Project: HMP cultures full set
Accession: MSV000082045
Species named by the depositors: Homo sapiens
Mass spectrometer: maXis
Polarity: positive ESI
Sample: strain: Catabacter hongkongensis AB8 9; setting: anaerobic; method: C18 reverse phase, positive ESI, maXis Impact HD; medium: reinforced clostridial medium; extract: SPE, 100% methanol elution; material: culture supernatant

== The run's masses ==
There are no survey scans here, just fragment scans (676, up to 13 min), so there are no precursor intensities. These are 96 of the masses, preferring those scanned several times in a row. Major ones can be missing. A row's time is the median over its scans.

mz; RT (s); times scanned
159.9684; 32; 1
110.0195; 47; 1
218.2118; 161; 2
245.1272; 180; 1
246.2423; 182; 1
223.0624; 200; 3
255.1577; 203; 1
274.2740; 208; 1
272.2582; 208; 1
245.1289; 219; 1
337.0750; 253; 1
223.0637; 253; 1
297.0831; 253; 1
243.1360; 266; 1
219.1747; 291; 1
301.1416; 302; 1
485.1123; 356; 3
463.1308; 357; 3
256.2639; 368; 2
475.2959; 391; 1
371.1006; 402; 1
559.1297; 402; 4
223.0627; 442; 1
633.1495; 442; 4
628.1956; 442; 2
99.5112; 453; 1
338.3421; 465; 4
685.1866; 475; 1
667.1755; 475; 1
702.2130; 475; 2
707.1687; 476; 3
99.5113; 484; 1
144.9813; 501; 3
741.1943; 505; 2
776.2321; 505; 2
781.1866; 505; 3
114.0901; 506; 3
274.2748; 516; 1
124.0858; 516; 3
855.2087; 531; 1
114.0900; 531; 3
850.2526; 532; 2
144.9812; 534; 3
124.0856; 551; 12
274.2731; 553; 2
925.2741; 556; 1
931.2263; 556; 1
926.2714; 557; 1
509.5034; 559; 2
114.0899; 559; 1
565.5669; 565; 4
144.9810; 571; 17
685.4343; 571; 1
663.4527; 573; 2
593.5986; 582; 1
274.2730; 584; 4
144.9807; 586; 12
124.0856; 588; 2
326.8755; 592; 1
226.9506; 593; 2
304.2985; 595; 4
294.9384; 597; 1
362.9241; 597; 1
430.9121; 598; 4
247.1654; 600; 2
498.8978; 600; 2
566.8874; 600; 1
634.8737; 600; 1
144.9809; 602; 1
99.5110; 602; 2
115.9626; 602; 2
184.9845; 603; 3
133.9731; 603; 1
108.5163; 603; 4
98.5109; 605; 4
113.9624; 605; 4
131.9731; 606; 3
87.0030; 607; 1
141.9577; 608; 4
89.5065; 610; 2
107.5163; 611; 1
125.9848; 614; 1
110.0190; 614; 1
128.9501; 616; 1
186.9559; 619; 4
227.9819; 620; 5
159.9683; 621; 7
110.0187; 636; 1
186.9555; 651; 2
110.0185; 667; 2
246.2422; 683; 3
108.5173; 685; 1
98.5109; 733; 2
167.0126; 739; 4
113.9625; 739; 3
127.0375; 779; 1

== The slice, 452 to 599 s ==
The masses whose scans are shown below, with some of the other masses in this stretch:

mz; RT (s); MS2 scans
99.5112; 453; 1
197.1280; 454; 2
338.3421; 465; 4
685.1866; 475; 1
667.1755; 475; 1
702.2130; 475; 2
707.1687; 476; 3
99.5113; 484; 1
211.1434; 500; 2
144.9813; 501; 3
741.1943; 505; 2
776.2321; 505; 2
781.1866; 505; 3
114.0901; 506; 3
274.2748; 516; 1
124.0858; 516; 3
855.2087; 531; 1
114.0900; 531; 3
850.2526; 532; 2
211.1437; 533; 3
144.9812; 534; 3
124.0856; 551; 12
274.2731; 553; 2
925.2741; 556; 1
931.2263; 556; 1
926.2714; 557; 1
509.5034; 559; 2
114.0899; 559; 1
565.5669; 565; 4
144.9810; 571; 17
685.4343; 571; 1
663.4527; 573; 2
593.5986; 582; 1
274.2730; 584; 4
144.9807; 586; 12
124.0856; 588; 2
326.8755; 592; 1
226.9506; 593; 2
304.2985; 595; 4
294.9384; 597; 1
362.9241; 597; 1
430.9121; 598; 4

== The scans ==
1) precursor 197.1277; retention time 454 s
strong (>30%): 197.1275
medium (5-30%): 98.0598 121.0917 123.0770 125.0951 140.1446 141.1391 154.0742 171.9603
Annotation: Likely formula C10H16N2O2 ([M+H]+, ion C10H17N2O2+). This scan alone may not settle the call. (p = 0.72).
Peak formulas, by exact mass:
  98.0598 = C5H8NO+ (loss of C5H9NO)
  125.0951 = C8H13O+ (loss of C2H4N2O)
  141.1391 = C8H17N2+ (loss of C2O2)
  154.0742 = C7H10N2O2+•
  197.1275 = C10H17N2O2+ precursor

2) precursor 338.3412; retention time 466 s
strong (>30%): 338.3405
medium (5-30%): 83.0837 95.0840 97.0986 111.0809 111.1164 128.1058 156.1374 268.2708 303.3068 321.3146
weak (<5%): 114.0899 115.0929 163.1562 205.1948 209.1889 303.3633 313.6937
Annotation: Likely the lipid FA 22:1 amide (C22H43NO, [M+H]+).

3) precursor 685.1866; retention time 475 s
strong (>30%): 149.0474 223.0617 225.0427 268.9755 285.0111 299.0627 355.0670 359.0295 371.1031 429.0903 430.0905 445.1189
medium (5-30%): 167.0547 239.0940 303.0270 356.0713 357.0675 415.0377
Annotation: Reads as siloxane background ion. (p = 0.95)

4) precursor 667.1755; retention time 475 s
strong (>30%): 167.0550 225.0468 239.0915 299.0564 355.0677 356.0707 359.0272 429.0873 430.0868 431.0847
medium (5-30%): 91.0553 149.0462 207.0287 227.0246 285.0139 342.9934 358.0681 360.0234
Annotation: Reads as siloxane background ion. This scan alone may not settle the call. (p = 0.93)

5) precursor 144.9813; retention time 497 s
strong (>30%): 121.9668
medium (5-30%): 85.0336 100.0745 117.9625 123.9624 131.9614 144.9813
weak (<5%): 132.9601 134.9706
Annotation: Reads as inorganic or metal-containing ion. (p = 0.80)

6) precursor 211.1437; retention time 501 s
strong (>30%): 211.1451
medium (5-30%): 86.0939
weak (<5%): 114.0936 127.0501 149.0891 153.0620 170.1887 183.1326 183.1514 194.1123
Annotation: Likely formula C11H18N2O2 ([M+H]+, ion C11H19N2O2+).

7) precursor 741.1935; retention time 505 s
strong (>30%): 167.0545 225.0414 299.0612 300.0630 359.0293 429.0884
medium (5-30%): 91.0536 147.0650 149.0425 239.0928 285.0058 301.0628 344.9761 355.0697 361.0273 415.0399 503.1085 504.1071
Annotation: Reads as siloxane background ion. (p = 0.95)

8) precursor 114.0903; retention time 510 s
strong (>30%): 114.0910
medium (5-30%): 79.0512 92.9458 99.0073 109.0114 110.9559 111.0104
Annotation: Tentative composition C6H12NO+.

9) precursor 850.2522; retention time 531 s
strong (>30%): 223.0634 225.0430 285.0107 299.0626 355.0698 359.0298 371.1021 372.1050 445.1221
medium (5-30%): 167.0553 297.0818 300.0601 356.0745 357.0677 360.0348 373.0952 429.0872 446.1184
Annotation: Reads as siloxane background ion. (p = 0.95)

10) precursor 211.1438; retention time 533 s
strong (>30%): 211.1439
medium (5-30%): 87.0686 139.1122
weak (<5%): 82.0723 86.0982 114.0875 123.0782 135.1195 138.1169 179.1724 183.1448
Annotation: [M+H]+ of C11H18N2O2; a weak lead is Cyclo(proline-leucine), CC(C)CC1NC(=O)C2CCCN2C1=O or something close to it.

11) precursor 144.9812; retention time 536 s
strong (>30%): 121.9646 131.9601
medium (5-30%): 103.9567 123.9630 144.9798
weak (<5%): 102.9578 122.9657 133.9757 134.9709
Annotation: Reads as inorganic or metal-containing ion. (p = 0.80)

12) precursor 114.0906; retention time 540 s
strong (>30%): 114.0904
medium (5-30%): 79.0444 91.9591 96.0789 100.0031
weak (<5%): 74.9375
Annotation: Tentative composition C6H12NO+. This scan alone may not settle the call.

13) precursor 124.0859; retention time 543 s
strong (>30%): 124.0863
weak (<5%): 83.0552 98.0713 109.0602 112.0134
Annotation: Composition C6H10N3+; not identified further. This scan alone may not settle the call.

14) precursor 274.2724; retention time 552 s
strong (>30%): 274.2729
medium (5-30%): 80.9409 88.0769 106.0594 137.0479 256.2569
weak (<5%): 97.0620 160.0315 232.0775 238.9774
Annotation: Tentative composition C16H36NO2+. This scan alone may not settle the call.

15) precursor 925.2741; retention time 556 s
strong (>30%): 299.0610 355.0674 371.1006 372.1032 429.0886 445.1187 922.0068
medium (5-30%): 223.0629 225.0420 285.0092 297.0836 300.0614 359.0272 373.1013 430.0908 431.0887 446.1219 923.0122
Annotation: Reads as siloxane background ion. (p = 0.95)

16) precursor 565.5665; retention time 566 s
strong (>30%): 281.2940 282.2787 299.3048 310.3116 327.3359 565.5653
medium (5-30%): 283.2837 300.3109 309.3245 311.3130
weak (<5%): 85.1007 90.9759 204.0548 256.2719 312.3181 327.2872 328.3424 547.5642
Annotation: [M+H]+ of C36H72N2O2; probably N-[2-(hexadecanoylamino)ethyl]octadecanamide, CCCCCCCCCCCCCCCCCC(=O)NCCNC(=O)CCCCCCCCCCCCCCC or a near isomer. (p = 0.72).
Peak formulas, by exact mass:
  281.2940 = C18H37N2+
  282.2787 = C18H36NO+
  299.3048 = C18H39N2O+
  309.3245 = C20H41N2+
  310.3116 = C20H40NO+
  327.3359 = C20H43N2O+
  565.5653 = C36H73N2O2+ precursor

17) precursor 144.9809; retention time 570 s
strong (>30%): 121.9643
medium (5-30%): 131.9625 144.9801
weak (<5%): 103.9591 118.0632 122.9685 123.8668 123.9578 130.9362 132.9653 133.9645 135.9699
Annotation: Reads as inorganic or metal-containing ion. (p = 0.80)

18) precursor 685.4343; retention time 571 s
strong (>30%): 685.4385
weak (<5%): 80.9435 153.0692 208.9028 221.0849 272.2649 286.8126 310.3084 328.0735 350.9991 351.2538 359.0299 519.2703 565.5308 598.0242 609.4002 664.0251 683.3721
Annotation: Composition C42H63NaO4P+; not identified further. Another ion of the same compound would help confirm this.

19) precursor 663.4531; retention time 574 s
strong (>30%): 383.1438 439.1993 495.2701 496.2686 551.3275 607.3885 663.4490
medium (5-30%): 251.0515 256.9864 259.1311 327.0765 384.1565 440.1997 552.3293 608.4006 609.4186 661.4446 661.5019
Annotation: Likely formula C42H63O4P ([M+H]+, ion C42H64O4P+). (p = 0.82). Likely class: Organic phosphoric acids and derivatives.
Possible structures for C42H63O4P [M+H]+ (probability):
  0.43 Tris(2,4-di-tert-butylphenyl)phosphate, CC(C)(C)c1ccc(OP(=O)(Oc2ccc(C(C)(C)C)cc2C(C)(C)C)Oc2ccc(C(C)(C)C)cc2C(C)(C)C)c(C(C)(C)C)c1
  0.04 tris(2,6-ditert-butylphenyl) phosphate, CC(C)(C)c1cccc(C(C)(C)C)c1OP(=O)(Oc1c(C(C)(C)C)cccc1C(C)(C)C)Oc1c(C(C)(C)C)cccc1C(C)(C)C
  0.03 tris(2,5-ditert-butylphenyl) phosphate, CC(C)(C)c1ccc(C(C)(C)C)c(OP(=O)(Oc2cc(C(C)(C)C)ccc2C(C)(C)C)Oc2cc(C(C)(C)C)ccc2C(C)(C)C)c1
  0.50 not listed
Peak formulas, by exact mass:
  327.0765 = C18H16O4P+
  439.1993 = C26H32O4P+
  496.2686 = C30H41O4P+•
  551.3275 = C34H48O4P+
  607.3885 = C38H56O4P+ (loss of C4H8)
  608.4006 = C38H57O4P+•
  663.4490 = C42H64O4P+ precursor

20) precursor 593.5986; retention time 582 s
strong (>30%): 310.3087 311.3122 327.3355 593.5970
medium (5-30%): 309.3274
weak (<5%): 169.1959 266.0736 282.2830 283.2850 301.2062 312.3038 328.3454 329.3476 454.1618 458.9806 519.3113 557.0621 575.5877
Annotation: [M+H]+ of C38H76N2O2; probably CCCCCCCCCCCCCCCCCC(=O)NCCNC(=O)CCCCCCCCCCCCCCCCC or a near isomer. (p = 0.74). Likely class: Fatty Acyls.
Peak formulas, by exact mass:
  309.3274 = C20H41N2+
  310.3087 = C20H40NO+
  327.3355 = C20H43N2O+
  593.5970 = C38H77N2O2+ precursor

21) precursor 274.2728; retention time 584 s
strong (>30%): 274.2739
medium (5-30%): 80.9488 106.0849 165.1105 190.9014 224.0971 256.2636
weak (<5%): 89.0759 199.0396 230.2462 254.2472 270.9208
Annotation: Composition C16H36NO2+; not identified further. This scan alone may not settle the call.

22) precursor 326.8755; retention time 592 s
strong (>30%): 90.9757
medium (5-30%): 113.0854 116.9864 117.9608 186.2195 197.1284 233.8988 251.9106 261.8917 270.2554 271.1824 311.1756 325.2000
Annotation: Likely salt cluster ion: C2H6O6Cl2Na4K+. This scan alone may not settle the call. (p = 0.95)

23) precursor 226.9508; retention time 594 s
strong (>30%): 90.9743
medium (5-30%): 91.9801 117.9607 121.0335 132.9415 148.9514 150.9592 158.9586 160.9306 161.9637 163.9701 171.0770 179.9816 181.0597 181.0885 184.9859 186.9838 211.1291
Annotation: Tentative composition C5H7O4S3+. This scan alone may not settle the call. Much of the strong signal is not assigned to this ion.

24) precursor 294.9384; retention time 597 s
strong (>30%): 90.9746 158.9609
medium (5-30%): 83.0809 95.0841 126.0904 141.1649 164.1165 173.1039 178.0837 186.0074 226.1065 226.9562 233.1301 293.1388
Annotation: Reads as salt cluster ion. (p = 0.97)

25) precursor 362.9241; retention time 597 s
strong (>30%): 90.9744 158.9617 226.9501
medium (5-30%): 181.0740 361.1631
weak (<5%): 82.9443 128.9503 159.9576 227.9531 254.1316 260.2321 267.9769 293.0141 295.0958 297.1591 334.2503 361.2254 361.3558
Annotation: Reads as salt cluster ion. (p = 0.80)

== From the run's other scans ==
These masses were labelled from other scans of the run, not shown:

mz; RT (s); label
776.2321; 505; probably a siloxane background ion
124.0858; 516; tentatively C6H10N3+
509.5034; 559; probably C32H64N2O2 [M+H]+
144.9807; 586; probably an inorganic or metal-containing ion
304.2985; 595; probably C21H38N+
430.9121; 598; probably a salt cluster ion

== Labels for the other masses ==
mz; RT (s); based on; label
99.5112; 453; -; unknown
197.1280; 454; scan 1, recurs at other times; probably C10H16N2O2 [M+H]+ (perhaps background, or a peak's tail)
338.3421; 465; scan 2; likely FA 22:1 amide, C22H43NO [M+H]+, usually a lab contaminant
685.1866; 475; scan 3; probably a siloxane background ion
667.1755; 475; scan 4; probably a siloxane background ion
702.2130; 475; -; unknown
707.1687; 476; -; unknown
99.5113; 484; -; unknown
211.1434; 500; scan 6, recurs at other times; probably C11H18N2O2 [M+H]+ (perhaps background, or a peak's tail)
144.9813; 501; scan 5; probably an inorganic or metal-containing ion
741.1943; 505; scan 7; probably a siloxane background ion
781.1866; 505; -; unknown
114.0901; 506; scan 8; tentatively C6H12NO+
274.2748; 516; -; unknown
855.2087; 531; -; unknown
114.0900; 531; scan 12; tentatively C6H12NO+
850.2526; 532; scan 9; probably a siloxane background ion
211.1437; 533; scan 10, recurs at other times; tentatively Cyclo(proline-leucine) or an isomer, C11H18N2O2 [M+H]+ (perhaps background, or a peak's tail)
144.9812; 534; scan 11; probably an inorganic or metal-containing ion
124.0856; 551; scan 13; probably C6H10N3+
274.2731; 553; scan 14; tentatively C16H36NO2+
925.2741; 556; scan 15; probably a siloxane background ion
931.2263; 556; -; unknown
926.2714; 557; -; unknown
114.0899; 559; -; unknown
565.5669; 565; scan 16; likely N-[2-(hexadecanoylamino)ethyl]octadecanamide or an isomer, C36H72N2O2 [M+H]+, usually a lab contaminant
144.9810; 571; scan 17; probably an inorganic or metal-containing ion
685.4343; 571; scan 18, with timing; probably [M+Na]+ of the molecule that gives 663.4527 (C42H63O4P)
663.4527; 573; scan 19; probably C42H63O4P [M+H]+
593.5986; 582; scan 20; likely CCCCCCCCCCCCCCCCCC(=O)NCCNC(=O)CCCCCCCCCCCCCCCCC or an isomer, C38H76N2O2 [M+H]+, usually a lab contaminant
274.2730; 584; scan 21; probably C16H36NO2+
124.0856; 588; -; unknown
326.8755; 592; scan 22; probably a salt cluster ion
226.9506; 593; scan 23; tentatively C5H7O4S3+ (the spectrum may be mixed)
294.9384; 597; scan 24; probably a salt cluster ion
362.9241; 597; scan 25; probably a salt cluster ion

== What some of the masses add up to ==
- At 573 s, 2 masses probably come from one molecule, C42H63O4P: 663.4527 [M+H]+ and 685.4343 [M+Na]+.